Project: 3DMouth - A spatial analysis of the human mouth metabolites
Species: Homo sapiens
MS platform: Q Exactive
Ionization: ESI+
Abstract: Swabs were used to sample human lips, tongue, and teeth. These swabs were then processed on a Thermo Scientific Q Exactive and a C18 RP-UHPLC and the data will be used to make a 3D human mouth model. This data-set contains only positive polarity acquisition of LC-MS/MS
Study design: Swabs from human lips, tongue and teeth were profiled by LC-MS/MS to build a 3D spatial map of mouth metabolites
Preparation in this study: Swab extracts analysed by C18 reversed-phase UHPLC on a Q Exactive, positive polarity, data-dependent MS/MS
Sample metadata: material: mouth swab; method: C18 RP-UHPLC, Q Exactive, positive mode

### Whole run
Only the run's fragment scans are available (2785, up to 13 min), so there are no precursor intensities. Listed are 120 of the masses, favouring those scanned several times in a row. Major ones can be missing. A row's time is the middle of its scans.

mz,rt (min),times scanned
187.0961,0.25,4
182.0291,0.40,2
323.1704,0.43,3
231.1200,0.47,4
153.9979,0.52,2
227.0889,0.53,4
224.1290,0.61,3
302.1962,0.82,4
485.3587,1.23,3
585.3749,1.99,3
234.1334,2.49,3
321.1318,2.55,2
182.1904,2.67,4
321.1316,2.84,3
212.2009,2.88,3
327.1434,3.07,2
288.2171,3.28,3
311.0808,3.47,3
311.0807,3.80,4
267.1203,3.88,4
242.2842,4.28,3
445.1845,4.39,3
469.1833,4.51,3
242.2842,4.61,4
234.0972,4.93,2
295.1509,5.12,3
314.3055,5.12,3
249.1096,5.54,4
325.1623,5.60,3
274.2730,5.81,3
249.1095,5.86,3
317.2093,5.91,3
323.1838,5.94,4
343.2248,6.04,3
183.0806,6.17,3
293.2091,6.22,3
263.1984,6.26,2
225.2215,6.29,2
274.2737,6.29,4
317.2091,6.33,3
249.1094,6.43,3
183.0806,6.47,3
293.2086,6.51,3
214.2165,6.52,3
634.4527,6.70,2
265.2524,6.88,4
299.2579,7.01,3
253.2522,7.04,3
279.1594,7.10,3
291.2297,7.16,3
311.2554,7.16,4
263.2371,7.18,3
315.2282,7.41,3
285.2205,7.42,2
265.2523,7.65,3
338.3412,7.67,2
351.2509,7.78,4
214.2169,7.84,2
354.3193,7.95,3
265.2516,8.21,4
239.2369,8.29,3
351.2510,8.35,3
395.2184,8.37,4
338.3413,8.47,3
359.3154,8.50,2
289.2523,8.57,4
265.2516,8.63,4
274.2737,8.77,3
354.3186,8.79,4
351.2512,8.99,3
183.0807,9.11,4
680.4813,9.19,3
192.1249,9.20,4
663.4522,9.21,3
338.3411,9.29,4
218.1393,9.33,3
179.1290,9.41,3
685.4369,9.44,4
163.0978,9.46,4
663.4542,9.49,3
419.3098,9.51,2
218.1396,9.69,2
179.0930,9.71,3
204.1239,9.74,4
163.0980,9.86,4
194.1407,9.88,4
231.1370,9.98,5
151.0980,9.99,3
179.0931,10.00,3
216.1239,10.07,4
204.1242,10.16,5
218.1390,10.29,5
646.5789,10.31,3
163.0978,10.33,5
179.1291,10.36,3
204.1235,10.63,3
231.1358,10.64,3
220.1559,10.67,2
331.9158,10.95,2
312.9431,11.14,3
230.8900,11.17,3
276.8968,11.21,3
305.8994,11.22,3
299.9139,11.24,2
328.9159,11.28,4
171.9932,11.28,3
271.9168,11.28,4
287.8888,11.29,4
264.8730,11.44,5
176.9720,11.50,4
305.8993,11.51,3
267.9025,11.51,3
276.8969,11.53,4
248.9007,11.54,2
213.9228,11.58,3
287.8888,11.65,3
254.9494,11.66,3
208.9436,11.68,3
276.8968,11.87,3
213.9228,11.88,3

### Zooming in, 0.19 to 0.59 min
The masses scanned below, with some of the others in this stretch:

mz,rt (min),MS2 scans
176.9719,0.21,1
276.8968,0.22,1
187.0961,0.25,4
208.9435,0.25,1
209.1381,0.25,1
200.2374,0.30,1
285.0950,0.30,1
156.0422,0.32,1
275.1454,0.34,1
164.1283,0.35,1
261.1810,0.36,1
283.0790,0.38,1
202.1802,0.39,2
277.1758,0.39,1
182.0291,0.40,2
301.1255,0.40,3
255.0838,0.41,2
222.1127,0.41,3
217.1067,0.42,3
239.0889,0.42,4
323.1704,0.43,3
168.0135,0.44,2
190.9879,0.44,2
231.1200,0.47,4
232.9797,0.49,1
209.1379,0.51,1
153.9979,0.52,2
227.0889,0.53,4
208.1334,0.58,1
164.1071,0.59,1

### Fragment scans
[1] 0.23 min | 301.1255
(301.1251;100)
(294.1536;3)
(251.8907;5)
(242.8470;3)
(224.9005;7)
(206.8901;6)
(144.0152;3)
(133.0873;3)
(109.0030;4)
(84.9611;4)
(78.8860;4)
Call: Ion formula probably C12H22NaO7+. A better scan would help confirm this.

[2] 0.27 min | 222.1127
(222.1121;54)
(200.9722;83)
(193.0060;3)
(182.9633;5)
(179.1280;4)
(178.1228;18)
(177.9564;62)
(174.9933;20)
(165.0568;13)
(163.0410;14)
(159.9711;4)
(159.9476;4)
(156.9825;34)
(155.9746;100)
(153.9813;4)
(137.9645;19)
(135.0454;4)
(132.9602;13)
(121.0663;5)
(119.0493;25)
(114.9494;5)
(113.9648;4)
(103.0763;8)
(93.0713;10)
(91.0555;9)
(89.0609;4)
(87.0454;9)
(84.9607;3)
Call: Composition C12H16NO3+; not identified further. A better scan would help confirm this. Some main peaks are unassigned, so the spectrum may be mixed.

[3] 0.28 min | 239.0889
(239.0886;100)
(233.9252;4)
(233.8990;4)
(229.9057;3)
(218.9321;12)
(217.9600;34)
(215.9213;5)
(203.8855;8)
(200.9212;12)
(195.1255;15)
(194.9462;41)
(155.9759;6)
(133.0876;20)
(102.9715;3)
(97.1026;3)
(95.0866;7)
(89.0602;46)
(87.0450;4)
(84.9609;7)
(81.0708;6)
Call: Composition C10H16NaO5+; not identified further. Another ion of the same compound would help confirm this.

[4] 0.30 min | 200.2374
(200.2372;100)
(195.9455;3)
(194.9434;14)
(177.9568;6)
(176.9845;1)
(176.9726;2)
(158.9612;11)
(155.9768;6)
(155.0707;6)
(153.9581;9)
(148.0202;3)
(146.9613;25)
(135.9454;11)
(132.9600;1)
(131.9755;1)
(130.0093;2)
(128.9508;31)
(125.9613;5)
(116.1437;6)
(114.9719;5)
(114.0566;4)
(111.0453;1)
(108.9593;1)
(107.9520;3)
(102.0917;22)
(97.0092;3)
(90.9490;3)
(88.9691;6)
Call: Reads as inorganic or metal-containing ion. (p = 0.80)

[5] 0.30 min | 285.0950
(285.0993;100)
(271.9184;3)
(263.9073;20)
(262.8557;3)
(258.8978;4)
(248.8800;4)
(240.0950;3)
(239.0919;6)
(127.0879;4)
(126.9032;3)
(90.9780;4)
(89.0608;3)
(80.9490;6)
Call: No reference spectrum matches. No confident formula. By mass alone: 127.0879 C6H11N2O+, 89.0608 C4H9O2+.

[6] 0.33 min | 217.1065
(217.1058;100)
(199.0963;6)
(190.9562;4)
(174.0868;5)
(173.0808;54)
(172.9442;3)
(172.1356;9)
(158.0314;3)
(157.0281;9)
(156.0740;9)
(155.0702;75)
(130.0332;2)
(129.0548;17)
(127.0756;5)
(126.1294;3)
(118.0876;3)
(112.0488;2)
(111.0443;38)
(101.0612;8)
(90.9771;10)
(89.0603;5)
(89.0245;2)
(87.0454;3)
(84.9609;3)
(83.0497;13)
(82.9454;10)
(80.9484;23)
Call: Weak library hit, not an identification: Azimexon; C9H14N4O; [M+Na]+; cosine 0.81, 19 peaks. No confident formula. By mass alone: 89.0603 C4H9O2+.

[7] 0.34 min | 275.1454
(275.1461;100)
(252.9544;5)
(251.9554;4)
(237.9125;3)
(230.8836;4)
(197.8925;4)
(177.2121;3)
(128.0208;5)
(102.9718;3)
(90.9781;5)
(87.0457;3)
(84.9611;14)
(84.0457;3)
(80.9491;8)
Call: Composition C11H24NaO6+; not identified further. Another ion of the same compound would help confirm this.

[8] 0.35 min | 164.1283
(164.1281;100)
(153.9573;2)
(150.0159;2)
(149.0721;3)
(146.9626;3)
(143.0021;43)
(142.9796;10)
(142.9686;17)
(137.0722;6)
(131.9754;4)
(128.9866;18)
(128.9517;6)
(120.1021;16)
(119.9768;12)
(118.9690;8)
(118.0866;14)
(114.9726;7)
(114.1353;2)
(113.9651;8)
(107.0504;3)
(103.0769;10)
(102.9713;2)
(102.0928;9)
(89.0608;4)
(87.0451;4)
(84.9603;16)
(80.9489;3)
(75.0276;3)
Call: Ion formula probably C7H18NO3+.

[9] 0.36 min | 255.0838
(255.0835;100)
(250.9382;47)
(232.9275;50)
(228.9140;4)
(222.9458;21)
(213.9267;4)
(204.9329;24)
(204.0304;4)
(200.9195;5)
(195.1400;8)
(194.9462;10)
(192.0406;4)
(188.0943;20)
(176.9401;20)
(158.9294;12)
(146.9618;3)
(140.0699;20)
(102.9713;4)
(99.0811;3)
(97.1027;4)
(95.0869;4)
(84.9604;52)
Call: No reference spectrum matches. No confident formula. By mass alone: 97.1027 C7H13+, 95.0869 C7H11+.

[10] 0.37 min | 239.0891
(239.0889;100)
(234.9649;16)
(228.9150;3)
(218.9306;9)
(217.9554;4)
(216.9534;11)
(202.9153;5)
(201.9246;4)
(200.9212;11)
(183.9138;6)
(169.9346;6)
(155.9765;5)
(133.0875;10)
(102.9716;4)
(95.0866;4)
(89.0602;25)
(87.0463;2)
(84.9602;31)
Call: Reads as inorganic or metal-containing ion. A better scan would help confirm this. (p = 0.78)

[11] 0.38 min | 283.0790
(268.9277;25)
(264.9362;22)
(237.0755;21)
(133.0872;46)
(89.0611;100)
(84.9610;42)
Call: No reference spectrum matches. No confident formula. Losses from the precursor: CH2O2 to 237.0755. By mass alone: 133.0872 C6H13O3+, 89.0611 C4H9O2+.

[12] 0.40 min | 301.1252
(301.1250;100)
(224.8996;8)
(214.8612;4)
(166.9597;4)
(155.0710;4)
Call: Ion formula probably C12H22NaO7+. A better scan would help confirm this.

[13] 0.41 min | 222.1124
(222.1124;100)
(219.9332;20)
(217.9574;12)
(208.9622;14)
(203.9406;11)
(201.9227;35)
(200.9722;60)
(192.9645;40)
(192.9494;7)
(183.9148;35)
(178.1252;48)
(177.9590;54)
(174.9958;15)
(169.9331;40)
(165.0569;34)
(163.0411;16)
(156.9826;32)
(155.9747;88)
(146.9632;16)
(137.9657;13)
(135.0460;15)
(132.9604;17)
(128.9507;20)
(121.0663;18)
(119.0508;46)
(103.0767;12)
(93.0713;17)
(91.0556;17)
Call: Ion formula probably C12H16NO3+. A better scan would help confirm this. Some main peaks are unassigned, so the spectrum may be mixed.

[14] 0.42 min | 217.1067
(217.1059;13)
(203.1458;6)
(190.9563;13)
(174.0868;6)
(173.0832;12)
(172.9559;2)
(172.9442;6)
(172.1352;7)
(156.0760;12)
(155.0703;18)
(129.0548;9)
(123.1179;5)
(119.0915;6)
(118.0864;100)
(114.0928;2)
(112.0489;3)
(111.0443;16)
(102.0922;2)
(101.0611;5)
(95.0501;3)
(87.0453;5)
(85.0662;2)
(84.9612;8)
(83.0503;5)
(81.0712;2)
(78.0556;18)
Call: Composition C10H17O5+; not identified further. A better scan would help confirm this. Some main peaks are unassigned, so the spectrum may be mixed.

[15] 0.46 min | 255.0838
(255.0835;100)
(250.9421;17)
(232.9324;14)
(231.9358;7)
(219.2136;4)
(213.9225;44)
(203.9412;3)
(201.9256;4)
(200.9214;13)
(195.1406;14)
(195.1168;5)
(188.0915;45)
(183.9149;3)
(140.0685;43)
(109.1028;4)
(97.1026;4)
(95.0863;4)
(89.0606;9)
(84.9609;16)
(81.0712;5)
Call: Ion formula probably C10H16NaO6+. Another ion of the same compound would help confirm this. Some main peaks are unassigned, so the spectrum may be mixed.

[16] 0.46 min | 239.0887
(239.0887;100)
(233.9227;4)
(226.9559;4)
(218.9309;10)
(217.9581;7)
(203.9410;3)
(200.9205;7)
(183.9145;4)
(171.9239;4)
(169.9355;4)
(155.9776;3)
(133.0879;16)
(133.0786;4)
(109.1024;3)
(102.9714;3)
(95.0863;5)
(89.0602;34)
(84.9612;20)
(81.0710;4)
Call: Reads as inorganic or metal-containing ion. A better scan would help confirm this. (p = 0.78)

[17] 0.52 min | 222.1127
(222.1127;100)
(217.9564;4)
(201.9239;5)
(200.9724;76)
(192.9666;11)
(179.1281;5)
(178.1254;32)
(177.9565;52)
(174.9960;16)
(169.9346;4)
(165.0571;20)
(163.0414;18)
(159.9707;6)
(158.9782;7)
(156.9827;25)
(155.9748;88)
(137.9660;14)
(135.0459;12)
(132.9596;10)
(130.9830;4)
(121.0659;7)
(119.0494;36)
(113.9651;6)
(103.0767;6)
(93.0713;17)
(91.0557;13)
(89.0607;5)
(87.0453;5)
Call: Composition C12H16NO3+; not identified further. Some main peaks are unassigned, so the spectrum may be mixed.

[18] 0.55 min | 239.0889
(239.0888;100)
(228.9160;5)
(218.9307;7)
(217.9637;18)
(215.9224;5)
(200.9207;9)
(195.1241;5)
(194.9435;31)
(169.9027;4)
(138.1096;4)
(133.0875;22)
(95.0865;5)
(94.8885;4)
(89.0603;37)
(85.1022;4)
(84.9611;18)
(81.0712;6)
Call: Composition C10H16NaO5+; not identified further. Another ion of the same compound would help confirm this.

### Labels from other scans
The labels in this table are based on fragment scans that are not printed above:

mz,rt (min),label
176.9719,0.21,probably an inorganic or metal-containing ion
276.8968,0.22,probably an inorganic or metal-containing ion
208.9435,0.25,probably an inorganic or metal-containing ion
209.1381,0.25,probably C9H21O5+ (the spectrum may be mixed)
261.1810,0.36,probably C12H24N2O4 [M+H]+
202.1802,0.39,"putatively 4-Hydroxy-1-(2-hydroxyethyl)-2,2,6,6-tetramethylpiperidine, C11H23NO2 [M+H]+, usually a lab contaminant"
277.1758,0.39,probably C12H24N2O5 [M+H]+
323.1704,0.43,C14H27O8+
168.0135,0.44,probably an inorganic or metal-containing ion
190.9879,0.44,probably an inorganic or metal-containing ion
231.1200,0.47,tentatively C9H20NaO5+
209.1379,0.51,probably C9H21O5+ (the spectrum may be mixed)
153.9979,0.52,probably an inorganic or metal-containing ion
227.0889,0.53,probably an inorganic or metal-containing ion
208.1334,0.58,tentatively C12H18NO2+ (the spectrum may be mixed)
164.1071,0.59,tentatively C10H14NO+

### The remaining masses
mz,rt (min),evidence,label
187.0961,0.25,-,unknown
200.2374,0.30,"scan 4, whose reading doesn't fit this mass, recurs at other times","unknown (perhaps background, or a peak's tail)"
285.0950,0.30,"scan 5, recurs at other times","unknown (perhaps background, or a peak's tail)"
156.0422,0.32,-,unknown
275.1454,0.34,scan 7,probably C11H24NaO6+
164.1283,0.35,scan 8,tentatively C7H18NO3+
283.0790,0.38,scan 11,unknown
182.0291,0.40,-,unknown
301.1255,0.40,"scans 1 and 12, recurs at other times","tentatively C12H22NaO7+ (perhaps background, or a peak's tail)"
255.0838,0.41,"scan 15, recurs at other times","tentatively C10H16NaO6+ (the spectrum may be mixed) (perhaps background, or a peak's tail)"
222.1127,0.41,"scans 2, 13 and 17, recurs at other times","probably C12H16NO3+ (the spectrum may be mixed) (perhaps background, or a peak's tail)"
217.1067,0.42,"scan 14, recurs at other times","probably C10H17O5+ (the spectrum may be mixed) (perhaps background, or a peak's tail)"
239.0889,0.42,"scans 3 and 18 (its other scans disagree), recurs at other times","probably C10H16NaO5+ (perhaps background, or a peak's tail)"
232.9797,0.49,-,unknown